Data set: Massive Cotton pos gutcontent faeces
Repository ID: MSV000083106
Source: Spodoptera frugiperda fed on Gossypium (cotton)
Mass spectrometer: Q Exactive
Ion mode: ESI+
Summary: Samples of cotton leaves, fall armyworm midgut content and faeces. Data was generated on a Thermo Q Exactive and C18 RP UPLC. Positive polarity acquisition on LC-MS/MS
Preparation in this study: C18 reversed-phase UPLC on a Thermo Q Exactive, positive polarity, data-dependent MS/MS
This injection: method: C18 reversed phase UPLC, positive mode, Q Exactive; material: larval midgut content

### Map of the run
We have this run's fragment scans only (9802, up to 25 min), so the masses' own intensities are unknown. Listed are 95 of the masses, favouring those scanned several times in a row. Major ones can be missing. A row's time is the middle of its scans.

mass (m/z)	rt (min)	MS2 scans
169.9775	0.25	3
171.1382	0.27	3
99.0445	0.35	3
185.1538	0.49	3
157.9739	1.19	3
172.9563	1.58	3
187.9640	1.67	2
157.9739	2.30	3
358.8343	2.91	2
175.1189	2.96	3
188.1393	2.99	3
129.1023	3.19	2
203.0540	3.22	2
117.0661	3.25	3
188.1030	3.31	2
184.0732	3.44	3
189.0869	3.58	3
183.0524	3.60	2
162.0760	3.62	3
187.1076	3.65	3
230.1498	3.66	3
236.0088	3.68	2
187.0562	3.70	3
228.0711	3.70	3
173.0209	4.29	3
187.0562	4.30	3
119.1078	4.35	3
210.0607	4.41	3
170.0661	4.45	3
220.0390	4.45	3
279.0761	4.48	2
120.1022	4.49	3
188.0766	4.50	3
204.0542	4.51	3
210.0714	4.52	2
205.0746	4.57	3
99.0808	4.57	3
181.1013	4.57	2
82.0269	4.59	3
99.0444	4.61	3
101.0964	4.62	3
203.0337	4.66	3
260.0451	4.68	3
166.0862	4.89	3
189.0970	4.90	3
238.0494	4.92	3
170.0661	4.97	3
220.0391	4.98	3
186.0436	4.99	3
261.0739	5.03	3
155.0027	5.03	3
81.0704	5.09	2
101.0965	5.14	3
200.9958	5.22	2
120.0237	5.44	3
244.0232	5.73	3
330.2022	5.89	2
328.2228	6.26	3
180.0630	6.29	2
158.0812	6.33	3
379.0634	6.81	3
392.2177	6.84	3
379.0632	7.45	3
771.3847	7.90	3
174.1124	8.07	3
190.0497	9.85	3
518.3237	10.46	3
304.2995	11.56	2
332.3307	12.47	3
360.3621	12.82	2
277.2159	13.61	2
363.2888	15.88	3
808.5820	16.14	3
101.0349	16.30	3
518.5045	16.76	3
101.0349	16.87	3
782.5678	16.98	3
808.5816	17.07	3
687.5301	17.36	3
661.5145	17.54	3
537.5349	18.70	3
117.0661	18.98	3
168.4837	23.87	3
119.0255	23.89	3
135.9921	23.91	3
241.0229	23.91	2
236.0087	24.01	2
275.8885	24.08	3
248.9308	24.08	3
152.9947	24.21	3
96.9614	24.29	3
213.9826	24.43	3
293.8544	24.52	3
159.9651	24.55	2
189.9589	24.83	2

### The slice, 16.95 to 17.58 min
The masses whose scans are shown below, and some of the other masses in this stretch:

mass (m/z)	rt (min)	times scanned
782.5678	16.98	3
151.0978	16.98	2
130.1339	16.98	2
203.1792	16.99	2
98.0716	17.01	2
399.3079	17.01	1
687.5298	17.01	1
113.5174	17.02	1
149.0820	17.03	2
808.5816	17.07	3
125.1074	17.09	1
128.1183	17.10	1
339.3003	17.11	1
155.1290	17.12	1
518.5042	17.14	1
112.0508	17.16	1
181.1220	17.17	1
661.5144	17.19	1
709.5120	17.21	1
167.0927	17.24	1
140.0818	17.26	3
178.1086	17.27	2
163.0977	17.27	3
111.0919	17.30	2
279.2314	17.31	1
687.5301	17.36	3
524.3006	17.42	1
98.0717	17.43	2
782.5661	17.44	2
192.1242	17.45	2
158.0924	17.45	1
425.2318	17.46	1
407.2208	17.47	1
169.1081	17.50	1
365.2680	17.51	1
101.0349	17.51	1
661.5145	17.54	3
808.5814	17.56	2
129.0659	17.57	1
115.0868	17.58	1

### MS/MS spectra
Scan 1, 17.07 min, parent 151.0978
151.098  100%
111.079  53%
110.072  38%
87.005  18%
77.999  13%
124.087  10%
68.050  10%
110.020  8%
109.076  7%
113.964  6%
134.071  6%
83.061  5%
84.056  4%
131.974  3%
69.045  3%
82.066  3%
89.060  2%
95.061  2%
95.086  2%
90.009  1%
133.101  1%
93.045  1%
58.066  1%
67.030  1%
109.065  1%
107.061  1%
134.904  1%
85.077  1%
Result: Composition C7H11N4+; not identified further.
Peak formulas, by exact mass: m/z 68.050 C4H6N+; m/z 69.045 C3H5N2+; m/z 82.066 C5H8N+; m/z 83.061 C4H7N2+; m/z 84.056 C3H6N3+; m/z 109.076 C6H9N2+; m/z 110.072 C5H8N3+; m/z 124.087 C6H10N3+; m/z 134.071 C7H8N3+; m/z 151.098 C7H11N4+ (precursor)

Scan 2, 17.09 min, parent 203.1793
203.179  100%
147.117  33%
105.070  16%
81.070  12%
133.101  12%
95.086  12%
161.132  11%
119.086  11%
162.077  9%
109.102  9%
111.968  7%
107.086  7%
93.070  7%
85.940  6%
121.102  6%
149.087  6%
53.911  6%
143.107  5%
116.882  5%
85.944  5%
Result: Composition C15H23+; not identified further.
Peak formulas, by exact mass: m/z 81.070 C6H9+; m/z 93.070 C7H9+; m/z 95.086 C7H11+; m/z 105.070 C8H9+; m/z 107.086 C8H11+; m/z 109.102 C8H13+; m/z 119.086 C9H11+; m/z 121.102 C9H13+; m/z 133.101 C10H13+; m/z 147.117 C11H15+; m/z 161.132 C12H17+; m/z 203.179 C15H23+ (precursor)

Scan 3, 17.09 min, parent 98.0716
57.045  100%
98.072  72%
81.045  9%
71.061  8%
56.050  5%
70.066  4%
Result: Composition C4H8N3+; not identified further.
Peak formulas, by exact mass: m/z 56.050 C3H6N+; m/z 57.045 C2H5N2+; m/z 71.061 C3H7N2+; m/z 81.045 C4H5N2+; m/z 98.072 C4H8N3+ (precursor)

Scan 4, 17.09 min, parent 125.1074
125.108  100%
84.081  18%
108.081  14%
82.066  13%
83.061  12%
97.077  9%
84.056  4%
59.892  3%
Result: Composition C7H13N2+; not identified further.
Peak formulas, by exact mass: m/z 82.066 C5H8N+; m/z 83.061 C4H7N2+; m/z 84.081 C5H10N+; m/z 97.077 C5H9N2+; m/z 108.081 C7H10N+; m/z 125.108 C7H13N2+ (precursor)

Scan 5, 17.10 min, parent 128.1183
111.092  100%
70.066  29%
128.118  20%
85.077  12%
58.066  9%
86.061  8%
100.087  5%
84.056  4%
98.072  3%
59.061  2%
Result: Composition C6H14N3+; not identified further.
Ranked candidates for C6H13N3 [M+H]+: 0.12 (2-methyl-1,4,5,6-tetrahydropyrimidin-6-yl)methanamine, CC1=NCCC(CN)N1; 0.06 3-(3-aminopropylamino)propanenitrile, N#CCCNCCCN; 0.82 none of these
Peak formulas, by exact mass: m/z 58.066 C3H8N+; m/z 70.066 C4H8N+; m/z 84.056 C3H6N3+; m/z 85.077 C4H9N2+; m/z 100.087 C4H10N3+; m/z 111.092 C6H11N2+; m/z 128.118 C6H14N3+ (precursor)

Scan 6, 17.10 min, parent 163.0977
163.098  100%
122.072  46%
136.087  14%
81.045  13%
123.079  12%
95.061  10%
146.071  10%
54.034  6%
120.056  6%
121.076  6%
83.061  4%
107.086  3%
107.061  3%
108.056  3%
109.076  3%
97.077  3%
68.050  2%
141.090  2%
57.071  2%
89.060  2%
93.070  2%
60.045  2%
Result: Composition C8H11N4+; not identified further.
Peak formulas, by exact mass: m/z 54.034 C3H4N+; m/z 57.071 C4H9+; m/z 68.050 C4H6N+; m/z 81.045 C4H5N2+; m/z 83.061 C4H7N2+; m/z 95.061 C5H7N2+; m/z 97.077 C5H9N2+; m/z 107.061 C6H7N2+; m/z 108.056 C5H6N3+; m/z 109.076 C6H9N2+; m/z 120.056 C6H6N3+; m/z 121.076 C7H9N2+; m/z 122.072 C6H8N3+; m/z 123.079 C6H9N3+•; m/z 136.087 C7H10N3+; m/z 146.071 C8H8N3+; m/z 163.098 C8H11N4+ (precursor)

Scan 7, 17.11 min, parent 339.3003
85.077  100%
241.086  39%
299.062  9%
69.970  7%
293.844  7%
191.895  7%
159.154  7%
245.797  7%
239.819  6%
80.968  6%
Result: Tentative composition C20H39N2O2+.
Peak formulas, by exact mass: m/z 85.077 C4H9N2+

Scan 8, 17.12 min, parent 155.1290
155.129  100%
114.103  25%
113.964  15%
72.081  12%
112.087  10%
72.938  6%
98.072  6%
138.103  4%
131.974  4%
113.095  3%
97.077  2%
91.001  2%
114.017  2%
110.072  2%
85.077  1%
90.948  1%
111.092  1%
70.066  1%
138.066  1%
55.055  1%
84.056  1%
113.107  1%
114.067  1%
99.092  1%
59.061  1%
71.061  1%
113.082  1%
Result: Composition C7H15N4+; not identified further.
Peak formulas, by exact mass: m/z 70.066 C4H8N+; m/z 72.081 C4H10N+; m/z 85.077 C4H9N2+; m/z 97.077 C5H9N2+; m/z 98.072 C4H8N3+; m/z 110.072 C5H8N3+; m/z 111.092 C6H11N2+; m/z 112.087 C5H10N3+; m/z 114.103 C5H12N3+; m/z 138.103 C7H12N3+; m/z 155.129 C7H15N4+ (precursor)

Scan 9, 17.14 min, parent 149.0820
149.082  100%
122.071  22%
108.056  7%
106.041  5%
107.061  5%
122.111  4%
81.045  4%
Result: Composition C7H9N4+; not identified further.
Peak formulas, by exact mass: m/z 81.045 C4H5N2+; m/z 106.041 C5H4N3+; m/z 107.061 C6H7N2+; m/z 108.056 C5H6N3+; m/z 122.071 C6H8N3+; m/z 149.082 C7H9N4+ (precursor)

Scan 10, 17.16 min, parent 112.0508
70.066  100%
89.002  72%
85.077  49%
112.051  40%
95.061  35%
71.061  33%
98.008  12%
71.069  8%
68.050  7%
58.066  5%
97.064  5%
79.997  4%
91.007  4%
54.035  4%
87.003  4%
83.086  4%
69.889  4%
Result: Tentative composition C4H6N3O+.

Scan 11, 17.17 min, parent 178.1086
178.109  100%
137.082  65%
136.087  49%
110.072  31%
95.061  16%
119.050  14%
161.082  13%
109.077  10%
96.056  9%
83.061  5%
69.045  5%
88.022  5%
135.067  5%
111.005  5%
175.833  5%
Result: Composition C8H12N5+; not identified further. This scan alone may not settle the call.
Peak formulas, by exact mass: m/z 69.045 C3H5N2+; m/z 83.061 C4H7N2+; m/z 95.061 C5H7N2+; m/z 96.056 C4H6N3+; m/z 109.077 C6H9N2+; m/z 110.072 C5H8N3+; m/z 135.067 C6H7N4+; m/z 136.087 C7H10N3+; m/z 137.082 C6H9N4+; m/z 161.082 C8H9N4+; m/z 178.109 C8H12N5+ (precursor)

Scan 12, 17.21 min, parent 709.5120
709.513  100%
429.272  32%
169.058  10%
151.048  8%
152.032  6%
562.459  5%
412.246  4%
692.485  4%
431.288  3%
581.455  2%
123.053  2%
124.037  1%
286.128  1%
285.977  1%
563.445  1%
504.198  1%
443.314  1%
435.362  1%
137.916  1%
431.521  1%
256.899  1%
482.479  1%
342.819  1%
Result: C41H70N2NaO6+; most likely C41H70N2O6 as [M+Na]+. No structure assigned.
Ranked candidates for C41H70N2O6 [M+Na]+: 0.11 CCCCCC=CCC=CCCCCCCCC(=O)OC(C)CCCC=CCC=CCCCCCCCC(=O)NC(CCC(N)=O)C(=O)O; 0.04 CCCCCC=CCC=CCCCCCCCC(=O)OC(C=CCC=CCCCCC)CCCCCCC(=O)NC(CCC(N)=O)C(=O)O (in silico); 0.85 none of these
Peak formulas, by exact mass: m/z 123.053 C4H8N2NaO+; m/z 151.048 C5H8N2NaO2+; m/z 152.032 C5H7NNaO3+; m/z 169.058 C5H10N2NaO3+; m/z 412.246 C23H35NNaO4+; m/z 429.272 C23H38N2NaO4+; m/z 431.288 C23H40N2NaO4+; m/z 709.513 C41H70N2NaO6+ (precursor)

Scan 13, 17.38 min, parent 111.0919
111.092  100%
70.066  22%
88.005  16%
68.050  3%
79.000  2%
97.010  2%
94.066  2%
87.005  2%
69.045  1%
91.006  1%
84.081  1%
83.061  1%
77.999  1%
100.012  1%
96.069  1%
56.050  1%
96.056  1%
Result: Composition C6H11N2+; not identified further.
Peak formulas, by exact mass: m/z 68.050 C4H6N+; m/z 69.045 C3H5N2+; m/z 70.066 C4H8N+; m/z 83.061 C4H7N2+; m/z 84.081 C5H10N+; m/z 94.066 C6H8N+; m/z 111.092 C6H11N2+ (precursor)

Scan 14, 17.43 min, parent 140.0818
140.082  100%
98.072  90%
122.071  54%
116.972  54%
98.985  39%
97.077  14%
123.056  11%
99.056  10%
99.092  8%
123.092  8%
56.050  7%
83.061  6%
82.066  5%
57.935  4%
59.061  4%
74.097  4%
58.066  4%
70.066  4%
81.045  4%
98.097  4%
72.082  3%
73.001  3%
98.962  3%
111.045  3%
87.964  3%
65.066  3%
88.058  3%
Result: C6H10N3O+; most likely C6H9N3O as [M+H]+. No structure assigned.
Peak formulas, by exact mass: m/z 56.050 C3H6N+; m/z 58.066 C3H8N+; m/z 59.061 C2H7N2+; m/z 70.066 C4H8N+; m/z 81.045 C4H5N2+; m/z 82.066 C5H8N+; m/z 83.061 C4H7N2+; m/z 97.077 C5H9N2+; m/z 98.072 C4H8N3+; m/z 99.056 C4H7N2O+; m/z 122.071 C6H8N3+; m/z 123.056 C6H7N2O+; m/z 140.082 C6H10N3O+ (precursor)

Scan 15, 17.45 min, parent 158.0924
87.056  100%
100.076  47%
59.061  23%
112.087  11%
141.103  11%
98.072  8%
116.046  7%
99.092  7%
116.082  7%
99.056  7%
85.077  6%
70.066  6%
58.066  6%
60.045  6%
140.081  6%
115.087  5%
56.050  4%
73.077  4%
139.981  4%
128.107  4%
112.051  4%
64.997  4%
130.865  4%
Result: Composition C6H12N3O2+; not identified further.
Peak formulas, by exact mass: m/z 56.050 C3H6N+; m/z 58.066 C3H8N+; m/z 59.061 C2H7N2+; m/z 60.045 C2H6NO+; m/z 70.066 C4H8N+; m/z 73.077 C3H9N2+; m/z 85.077 C4H9N2+; m/z 87.056 C3H7N2O+; m/z 98.072 C4H8N3+; m/z 99.056 C4H7N2O+; m/z 99.092 C5H11N2+; m/z 100.076 C5H10NO+; m/z 112.087 C5H10N3+; m/z 115.087 C5H11N2O+; m/z 116.046 C3H6N3O2+; m/z 116.082 C4H10N3O+

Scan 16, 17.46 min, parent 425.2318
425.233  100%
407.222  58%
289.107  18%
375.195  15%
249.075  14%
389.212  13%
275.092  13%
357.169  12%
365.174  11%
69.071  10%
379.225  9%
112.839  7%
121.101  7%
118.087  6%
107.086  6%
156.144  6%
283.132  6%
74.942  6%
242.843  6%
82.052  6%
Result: Composition C26H33O5+; not identified further.
Peak formulas, by exact mass: m/z 69.071 C5H9+; m/z 107.086 C8H11+; m/z 121.101 C9H13+; m/z 275.092 C15H15O5+; m/z 289.107 C16H17O5+; m/z 389.212 C26H29O3+; m/z 407.222 C26H31O4+; m/z 425.233 C26H33O5+ (precursor)

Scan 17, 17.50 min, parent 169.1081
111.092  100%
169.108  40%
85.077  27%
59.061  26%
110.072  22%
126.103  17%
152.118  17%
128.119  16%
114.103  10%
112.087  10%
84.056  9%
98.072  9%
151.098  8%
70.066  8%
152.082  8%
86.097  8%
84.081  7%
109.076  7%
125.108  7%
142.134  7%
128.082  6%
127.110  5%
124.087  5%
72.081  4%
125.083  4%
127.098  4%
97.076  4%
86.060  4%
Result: Composition C7H13N4O+; not identified further.
Peak formulas, by exact mass: m/z 59.061 C2H7N2+; m/z 70.066 C4H8N+; m/z 72.081 C4H10N+; m/z 84.056 C3H6N3+; m/z 84.081 C5H10N+; m/z 85.077 C4H9N2+; m/z 86.097 C5H12N+; m/z 98.072 C4H8N3+; m/z 109.076 C6H9N2+; m/z 110.072 C5H8N3+; m/z 111.092 C6H11N2+; m/z 112.087 C5H10N3+; m/z 114.103 C5H12N3+; m/z 124.087 C6H10N3+; m/z 125.083 C5H9N4+; m/z 126.103 C6H12N3+; m/z 127.098 C5H11N4+; m/z 128.082 C5H10N3O+; m/z 151.098 C7H11N4+; m/z 152.082 C7H10N3O+; m/z 169.108 C7H13N4O+ (precursor)

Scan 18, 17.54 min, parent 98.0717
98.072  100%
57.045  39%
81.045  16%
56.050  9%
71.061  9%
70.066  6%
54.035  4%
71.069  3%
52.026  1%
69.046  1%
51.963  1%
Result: Composition C4H8N3+; not identified further.
Peak formulas, by exact mass: m/z 54.035 C3H4N+; m/z 56.050 C3H6N+; m/z 57.045 C2H5N2+; m/z 71.061 C3H7N2+; m/z 81.045 C4H5N2+; m/z 98.072 C4H8N3+ (precursor)

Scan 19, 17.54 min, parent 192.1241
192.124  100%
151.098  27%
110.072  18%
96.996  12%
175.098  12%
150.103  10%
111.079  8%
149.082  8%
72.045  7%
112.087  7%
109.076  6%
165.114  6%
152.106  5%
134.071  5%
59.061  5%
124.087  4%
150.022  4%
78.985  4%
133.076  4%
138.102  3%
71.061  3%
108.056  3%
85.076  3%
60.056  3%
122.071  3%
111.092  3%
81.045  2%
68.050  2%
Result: Composition C9H14N5+; not identified further.
Peak formulas, by exact mass: m/z 59.061 C2H7N2+; m/z 68.050 C4H6N+; m/z 71.061 C3H7N2+; m/z 81.045 C4H5N2+; m/z 85.076 C4H9N2+; m/z 108.056 C5H6N3+; m/z 109.076 C6H9N2+; m/z 110.072 C5H8N3+; m/z 111.092 C6H11N2+; m/z 112.087 C5H10N3+; m/z 122.071 C6H8N3+; m/z 124.087 C6H10N3+; m/z 133.076 C8H9N2+; m/z 134.071 C7H8N3+; m/z 138.102 C7H12N3+; m/z 149.082 C7H9N4+; m/z 150.103 C8H12N3+; m/z 151.098 C7H11N4+; m/z 152.106 C7H12N4+•; m/z 165.114 C8H13N4+; m/z 175.098 C9H11N4+; m/z 192.124 C9H14N5+ (precursor)

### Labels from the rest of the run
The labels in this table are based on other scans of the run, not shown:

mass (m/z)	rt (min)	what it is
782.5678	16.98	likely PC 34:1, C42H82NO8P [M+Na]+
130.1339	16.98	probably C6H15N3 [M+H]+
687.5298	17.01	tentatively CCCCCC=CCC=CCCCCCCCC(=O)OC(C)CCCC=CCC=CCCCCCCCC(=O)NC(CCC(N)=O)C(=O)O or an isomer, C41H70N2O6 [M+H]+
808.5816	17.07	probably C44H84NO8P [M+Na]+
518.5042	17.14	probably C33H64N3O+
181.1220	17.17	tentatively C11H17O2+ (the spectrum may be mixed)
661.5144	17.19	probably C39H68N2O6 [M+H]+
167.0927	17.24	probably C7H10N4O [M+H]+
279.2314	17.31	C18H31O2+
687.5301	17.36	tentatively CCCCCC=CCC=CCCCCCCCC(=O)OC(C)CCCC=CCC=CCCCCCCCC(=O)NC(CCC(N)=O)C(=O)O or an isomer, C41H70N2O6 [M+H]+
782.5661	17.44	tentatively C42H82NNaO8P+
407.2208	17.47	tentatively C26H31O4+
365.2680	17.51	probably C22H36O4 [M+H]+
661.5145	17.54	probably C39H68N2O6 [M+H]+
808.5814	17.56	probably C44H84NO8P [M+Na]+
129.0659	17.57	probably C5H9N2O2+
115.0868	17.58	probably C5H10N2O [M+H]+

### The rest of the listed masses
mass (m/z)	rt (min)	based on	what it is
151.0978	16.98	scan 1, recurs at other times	C7H11N4+ (perhaps background, or a peak's tail)
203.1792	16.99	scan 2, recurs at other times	C15H23+ (perhaps background, or a peak's tail)
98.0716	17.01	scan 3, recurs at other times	C4H8N3+ (perhaps background, or a peak's tail)
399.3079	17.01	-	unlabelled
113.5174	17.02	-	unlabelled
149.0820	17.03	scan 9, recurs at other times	C7H9N4+ (perhaps background, or a peak's tail)
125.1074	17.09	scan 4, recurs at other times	C7H13N2+ (perhaps background, or a peak's tail)
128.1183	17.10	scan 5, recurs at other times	C6H14N3+ (perhaps background, or a peak's tail)
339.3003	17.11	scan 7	tentatively C20H39N2O2+
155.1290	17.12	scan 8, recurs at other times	C7H15N4+ (perhaps background, or a peak's tail)
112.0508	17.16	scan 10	tentatively C4H6N3O+
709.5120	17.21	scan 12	probably C41H70N2O6 [M+Na]+
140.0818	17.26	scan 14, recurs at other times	probably C6H9N3O [M+H]+ (perhaps background, or a peak's tail)
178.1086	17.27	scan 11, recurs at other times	probably C8H12N5+ (perhaps background, or a peak's tail)
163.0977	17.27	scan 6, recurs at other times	C8H11N4+ (perhaps background, or a peak's tail)
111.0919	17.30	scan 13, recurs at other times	C6H11N2+ (perhaps background, or a peak's tail)
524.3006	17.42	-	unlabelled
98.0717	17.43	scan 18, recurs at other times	C4H8N3+ (perhaps background, or a peak's tail)
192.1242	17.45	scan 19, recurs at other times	C9H14N5+ (perhaps background, or a peak's tail)
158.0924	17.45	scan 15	C6H12N3O2+
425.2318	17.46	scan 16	C26H33O5+
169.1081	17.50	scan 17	C7H13N4O+
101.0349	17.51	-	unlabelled